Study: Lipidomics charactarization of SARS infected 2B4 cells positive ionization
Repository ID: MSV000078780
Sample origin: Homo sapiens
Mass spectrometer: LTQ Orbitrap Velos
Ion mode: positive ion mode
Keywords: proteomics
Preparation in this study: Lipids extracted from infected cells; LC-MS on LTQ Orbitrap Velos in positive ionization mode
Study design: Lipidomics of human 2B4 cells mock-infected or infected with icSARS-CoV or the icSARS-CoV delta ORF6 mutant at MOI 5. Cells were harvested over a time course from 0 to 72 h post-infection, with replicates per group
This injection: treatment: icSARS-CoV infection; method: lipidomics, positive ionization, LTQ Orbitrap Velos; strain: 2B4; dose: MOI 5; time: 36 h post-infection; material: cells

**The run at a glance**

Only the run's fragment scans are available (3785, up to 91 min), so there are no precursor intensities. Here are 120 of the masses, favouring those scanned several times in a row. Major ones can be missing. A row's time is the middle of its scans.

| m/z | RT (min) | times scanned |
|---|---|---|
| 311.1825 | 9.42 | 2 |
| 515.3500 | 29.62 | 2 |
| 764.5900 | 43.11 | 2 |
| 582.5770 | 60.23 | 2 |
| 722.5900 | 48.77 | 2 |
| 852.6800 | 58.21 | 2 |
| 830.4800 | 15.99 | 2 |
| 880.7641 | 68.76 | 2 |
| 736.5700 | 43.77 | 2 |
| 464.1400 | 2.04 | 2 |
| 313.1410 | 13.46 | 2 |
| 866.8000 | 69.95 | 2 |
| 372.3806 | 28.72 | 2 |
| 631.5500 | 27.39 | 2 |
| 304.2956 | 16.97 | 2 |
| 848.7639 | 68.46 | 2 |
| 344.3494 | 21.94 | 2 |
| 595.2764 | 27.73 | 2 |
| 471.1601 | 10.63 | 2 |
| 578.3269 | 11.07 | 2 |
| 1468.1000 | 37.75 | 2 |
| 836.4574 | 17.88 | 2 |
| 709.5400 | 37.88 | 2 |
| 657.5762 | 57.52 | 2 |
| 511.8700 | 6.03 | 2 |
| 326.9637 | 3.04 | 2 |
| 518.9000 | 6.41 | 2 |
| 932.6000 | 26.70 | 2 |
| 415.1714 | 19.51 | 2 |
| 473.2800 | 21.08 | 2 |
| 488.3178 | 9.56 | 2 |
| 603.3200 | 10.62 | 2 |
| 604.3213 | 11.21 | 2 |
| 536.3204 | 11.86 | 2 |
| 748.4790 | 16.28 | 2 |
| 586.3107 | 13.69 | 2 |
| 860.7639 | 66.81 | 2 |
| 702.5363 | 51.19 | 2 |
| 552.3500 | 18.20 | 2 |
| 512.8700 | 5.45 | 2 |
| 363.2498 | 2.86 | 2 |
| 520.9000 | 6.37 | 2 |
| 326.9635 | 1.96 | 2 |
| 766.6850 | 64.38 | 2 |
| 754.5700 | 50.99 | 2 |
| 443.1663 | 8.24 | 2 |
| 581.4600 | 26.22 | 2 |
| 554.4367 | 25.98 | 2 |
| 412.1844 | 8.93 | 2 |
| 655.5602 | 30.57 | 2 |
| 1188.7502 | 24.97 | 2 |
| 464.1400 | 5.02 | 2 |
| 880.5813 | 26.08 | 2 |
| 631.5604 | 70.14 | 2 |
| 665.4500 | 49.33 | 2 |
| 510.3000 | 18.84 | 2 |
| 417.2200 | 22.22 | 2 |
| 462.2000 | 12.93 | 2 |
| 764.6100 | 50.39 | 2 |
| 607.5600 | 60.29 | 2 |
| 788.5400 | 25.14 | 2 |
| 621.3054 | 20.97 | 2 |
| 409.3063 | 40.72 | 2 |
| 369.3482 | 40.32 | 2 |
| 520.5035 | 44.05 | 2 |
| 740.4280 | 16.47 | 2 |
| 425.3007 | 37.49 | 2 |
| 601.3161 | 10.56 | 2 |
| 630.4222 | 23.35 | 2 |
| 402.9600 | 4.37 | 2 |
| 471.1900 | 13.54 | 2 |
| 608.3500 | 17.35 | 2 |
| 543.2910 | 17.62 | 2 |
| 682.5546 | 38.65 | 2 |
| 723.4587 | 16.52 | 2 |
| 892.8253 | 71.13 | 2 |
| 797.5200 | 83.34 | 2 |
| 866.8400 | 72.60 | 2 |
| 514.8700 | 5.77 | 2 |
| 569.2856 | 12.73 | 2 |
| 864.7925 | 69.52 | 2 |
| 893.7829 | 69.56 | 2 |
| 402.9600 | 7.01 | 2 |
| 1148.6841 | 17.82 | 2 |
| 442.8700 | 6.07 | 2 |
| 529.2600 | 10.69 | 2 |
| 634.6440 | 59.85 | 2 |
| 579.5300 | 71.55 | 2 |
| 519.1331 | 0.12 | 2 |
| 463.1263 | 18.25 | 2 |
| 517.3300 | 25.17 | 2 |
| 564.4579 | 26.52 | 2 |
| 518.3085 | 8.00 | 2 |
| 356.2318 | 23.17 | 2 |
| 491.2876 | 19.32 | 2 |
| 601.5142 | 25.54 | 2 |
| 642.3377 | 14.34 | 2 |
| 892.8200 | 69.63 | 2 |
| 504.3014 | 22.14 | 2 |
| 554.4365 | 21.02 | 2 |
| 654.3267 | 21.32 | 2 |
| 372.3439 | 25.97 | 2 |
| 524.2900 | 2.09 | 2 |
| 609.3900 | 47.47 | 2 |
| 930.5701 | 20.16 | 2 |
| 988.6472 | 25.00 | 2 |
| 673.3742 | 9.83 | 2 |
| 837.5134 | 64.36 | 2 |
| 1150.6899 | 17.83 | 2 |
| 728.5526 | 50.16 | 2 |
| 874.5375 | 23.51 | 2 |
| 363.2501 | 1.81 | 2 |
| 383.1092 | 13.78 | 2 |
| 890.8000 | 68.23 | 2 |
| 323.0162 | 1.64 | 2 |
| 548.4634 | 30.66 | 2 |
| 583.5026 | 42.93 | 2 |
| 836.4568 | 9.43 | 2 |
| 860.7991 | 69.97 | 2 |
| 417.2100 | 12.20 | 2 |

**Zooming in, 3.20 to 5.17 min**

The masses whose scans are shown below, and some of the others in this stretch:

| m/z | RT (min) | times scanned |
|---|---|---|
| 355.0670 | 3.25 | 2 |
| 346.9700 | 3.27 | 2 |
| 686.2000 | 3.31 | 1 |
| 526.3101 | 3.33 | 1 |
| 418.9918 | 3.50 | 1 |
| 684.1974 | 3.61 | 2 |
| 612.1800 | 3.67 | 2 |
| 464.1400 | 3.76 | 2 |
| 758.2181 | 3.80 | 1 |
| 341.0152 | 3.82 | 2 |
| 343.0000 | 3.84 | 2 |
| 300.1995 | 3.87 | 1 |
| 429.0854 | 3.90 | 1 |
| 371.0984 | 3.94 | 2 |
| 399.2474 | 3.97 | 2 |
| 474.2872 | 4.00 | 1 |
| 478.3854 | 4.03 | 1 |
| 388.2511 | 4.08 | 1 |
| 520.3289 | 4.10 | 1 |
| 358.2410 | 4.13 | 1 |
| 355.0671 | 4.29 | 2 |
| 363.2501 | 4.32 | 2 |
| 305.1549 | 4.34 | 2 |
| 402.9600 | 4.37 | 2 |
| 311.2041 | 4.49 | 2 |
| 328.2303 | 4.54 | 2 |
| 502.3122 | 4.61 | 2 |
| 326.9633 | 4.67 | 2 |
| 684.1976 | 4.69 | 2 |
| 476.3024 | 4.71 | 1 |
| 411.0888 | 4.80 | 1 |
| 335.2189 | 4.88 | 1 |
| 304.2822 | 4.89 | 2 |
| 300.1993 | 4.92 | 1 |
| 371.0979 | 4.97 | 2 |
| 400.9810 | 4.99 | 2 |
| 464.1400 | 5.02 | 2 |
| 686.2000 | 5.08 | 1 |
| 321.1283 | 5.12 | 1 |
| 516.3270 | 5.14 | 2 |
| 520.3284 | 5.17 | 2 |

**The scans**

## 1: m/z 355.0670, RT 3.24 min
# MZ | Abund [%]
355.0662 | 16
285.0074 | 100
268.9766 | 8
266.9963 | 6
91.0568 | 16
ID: Reads as siloxane background ion. Confidence 0.95.

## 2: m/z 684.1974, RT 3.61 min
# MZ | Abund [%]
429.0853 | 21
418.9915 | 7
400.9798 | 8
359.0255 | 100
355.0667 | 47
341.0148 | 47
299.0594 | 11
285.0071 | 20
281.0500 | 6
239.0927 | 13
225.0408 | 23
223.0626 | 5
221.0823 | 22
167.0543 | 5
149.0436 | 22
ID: Reads as siloxane background ion. Confidence 0.95.

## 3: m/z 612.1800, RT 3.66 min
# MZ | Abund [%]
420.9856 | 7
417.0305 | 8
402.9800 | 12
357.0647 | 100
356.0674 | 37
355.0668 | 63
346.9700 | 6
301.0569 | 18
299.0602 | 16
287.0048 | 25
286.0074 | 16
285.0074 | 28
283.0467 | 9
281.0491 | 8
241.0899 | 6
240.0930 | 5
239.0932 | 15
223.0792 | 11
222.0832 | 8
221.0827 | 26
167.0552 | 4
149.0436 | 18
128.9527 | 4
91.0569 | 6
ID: Reads as siloxane background ion. This scan alone may not settle the call. Confidence 0.90.

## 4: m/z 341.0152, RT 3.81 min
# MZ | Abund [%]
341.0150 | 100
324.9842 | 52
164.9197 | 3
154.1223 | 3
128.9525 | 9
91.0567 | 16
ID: Reads as inorganic or metal-containing ion. Confidence 0.80.

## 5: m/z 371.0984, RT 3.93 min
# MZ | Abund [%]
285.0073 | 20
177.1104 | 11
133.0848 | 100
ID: Reads as siloxane background ion. Confidence 0.95.

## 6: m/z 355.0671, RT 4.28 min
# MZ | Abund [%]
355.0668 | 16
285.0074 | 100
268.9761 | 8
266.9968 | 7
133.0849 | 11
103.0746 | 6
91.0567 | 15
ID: Reads as siloxane background ion. Confidence 0.95.

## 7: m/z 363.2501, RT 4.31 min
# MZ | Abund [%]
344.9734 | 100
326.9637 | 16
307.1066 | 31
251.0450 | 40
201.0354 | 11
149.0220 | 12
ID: Ion formula probably C22H35O4+. Some main peaks are unassigned, so the spectrum may be mixed.

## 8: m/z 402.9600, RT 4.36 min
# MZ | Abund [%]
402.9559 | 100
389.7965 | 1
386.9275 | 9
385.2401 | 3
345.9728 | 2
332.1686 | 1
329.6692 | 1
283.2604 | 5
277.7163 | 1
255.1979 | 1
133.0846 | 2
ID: Reads as inorganic or metal-containing ion. This scan alone may not settle the call. Confidence 0.78.

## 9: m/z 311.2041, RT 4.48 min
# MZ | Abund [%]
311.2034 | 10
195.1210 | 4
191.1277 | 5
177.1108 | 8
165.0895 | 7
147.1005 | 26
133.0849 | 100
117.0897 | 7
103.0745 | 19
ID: C14H31O7+; most likely C14H30O7 as [M+H]+. No structure assigned. Confidence 0.88. Likely class: Organooxygen compounds.
Candidates for C14H30O7 [M+H]+, with the chance of each:
COCCOCCOCCOCCOCCOCCOC 24%
OCCCOCCOCCOCCOCCOCCCO 6%
CC(O)COC(C)COCCOCCOCCOCCO (in silico) 3%
CC(O)COCCOCCOCCOCCOCC(C)O (in silico) 3%
none of these 64%

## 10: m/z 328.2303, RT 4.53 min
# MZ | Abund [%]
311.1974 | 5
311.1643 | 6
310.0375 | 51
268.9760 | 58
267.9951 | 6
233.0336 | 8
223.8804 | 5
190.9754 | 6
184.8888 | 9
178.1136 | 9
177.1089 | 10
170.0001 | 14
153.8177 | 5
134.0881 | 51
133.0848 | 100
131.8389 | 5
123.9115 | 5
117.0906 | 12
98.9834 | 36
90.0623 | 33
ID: Ion formula probably C14H34NO7+. This ion alone may not settle the call.

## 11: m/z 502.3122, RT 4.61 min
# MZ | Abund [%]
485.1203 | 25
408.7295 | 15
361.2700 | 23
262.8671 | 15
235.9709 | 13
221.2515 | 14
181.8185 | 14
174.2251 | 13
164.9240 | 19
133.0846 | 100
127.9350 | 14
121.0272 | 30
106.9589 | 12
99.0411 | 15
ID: Ion formula probably C29H44NO6+. This scan alone may not settle the call.

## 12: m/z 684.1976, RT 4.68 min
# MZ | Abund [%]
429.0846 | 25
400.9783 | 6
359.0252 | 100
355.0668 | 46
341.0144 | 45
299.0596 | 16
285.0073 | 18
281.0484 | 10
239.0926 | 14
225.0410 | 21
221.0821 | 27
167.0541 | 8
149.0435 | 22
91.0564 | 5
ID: Reads as siloxane background ion. Confidence 0.95.

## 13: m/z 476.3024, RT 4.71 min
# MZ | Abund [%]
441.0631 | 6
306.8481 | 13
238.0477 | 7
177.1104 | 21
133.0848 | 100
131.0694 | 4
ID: Tentatively decaethylene glycol, OCCOCCOCCOCCOCCOCCOCCOCCOCCOCCO (C20H42O11, [M+NH4]+). Confidence 0.58. Likely class: Organooxygen compounds.
Candidates for C20H42O11 [M+NH4]+, with the chance of each:
decaethylene glycol, OCCOCCOCCOCCOCCOCCOCCOCCOCCOCCO 58%
none of these 42%

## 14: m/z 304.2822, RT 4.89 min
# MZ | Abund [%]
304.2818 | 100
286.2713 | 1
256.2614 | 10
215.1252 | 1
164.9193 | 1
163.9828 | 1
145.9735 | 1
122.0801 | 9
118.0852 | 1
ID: Mass differences fit H2O to 286.2713. Tentatively N,N-bis(2-hydroxyethyl)tridecan-1-amine oxide, CCCCCCCCCCCCC[N+]([O-])(CCO)CCO or a related isomer (C17H37NO3, [M+H]+). Confidence 0.52. Likely class: Organonitrogen compounds.
Candidates for C17H37NO3 [M+H]+, with the chance of each:
N,N-bis(2-hydroxyethyl)tridecan-1-amine oxide, CCCCCCCCCCCCC[N+]([O-])(CCO)CCO 38%
none of these 62%

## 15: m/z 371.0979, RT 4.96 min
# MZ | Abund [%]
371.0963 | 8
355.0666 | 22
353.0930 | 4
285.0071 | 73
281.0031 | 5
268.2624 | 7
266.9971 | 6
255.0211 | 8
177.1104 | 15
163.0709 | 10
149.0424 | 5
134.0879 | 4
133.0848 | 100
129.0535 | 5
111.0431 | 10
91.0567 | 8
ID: Reads as siloxane background ion. Confidence 0.95.

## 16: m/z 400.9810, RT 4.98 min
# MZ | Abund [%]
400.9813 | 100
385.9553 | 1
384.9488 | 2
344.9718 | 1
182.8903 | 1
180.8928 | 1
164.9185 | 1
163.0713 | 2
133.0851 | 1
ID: Reads as inorganic or metal-containing ion. Confidence 0.65.

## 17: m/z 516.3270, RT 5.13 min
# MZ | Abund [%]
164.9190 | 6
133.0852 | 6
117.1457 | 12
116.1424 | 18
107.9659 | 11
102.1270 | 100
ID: Fragments with one fitting formula: 133.0852 C6H13O3+, 116.1424 C7H18N+, 102.1270 C6H16N+. Formula candidates: C30H46NO6+, score 0.21. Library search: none.

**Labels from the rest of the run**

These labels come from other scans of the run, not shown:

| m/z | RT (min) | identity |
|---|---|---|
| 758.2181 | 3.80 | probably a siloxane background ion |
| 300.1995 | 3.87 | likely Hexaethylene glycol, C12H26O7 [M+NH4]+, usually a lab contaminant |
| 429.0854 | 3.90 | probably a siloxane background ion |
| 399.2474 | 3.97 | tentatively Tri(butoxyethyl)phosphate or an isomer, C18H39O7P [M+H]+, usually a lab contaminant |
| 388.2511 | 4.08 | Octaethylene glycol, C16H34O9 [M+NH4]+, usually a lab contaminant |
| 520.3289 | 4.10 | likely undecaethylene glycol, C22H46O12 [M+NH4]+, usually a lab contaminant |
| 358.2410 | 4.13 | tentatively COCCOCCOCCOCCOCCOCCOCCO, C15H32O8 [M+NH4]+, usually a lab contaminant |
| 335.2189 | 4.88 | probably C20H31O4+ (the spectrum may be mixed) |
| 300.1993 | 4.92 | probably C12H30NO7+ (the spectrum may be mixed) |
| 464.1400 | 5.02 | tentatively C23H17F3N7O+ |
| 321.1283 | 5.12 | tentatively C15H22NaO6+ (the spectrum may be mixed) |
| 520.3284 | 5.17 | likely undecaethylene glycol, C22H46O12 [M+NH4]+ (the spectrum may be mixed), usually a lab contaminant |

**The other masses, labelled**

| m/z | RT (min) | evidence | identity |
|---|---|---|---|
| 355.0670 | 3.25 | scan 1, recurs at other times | probably a siloxane background ion (perhaps background, or a peak's tail) |
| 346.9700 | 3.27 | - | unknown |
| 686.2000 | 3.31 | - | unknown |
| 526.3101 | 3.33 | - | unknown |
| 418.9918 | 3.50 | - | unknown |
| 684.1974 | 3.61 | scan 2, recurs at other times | probably a siloxane background ion (perhaps background, or a peak's tail) |
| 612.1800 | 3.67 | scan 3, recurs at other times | probably a siloxane background ion (perhaps background, or a peak's tail) |
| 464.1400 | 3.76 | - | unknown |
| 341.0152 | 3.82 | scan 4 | probably an inorganic or metal-containing ion |
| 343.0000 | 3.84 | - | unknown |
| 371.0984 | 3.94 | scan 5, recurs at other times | probably a siloxane background ion (perhaps background, or a peak's tail) |
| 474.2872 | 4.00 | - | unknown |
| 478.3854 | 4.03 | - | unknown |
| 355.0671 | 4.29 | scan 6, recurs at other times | probably a siloxane background ion (perhaps background, or a peak's tail) |
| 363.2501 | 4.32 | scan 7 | tentatively C22H35O4+ (the spectrum may be mixed) |
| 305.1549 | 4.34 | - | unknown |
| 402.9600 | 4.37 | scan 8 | probably an inorganic or metal-containing ion |
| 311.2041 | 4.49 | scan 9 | probably C14H30O7 [M+H]+ |
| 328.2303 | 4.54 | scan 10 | tentatively C14H34NO7+ |
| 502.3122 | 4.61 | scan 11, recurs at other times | tentatively C29H44NO6+ (perhaps background, or a peak's tail) |
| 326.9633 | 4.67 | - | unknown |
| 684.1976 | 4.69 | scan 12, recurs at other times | probably a siloxane background ion (perhaps background, or a peak's tail) |
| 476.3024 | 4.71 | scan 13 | tentatively decaethylene glycol, C20H42O11 [M+NH4]+, usually a lab contaminant |
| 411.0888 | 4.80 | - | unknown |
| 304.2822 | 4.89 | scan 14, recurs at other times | tentatively N,N-bis(2-hydroxyethyl)tridecan-1-amine oxide or an isomer, C17H37NO3 [M+H]+, usually a lab contaminant (perhaps background, or a peak's tail) |
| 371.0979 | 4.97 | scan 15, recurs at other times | probably a siloxane background ion (perhaps background, or a peak's tail) |
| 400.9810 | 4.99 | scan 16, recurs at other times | probably an inorganic or metal-containing ion (perhaps background, or a peak's tail) |
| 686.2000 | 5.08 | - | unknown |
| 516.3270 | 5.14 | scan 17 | unknown |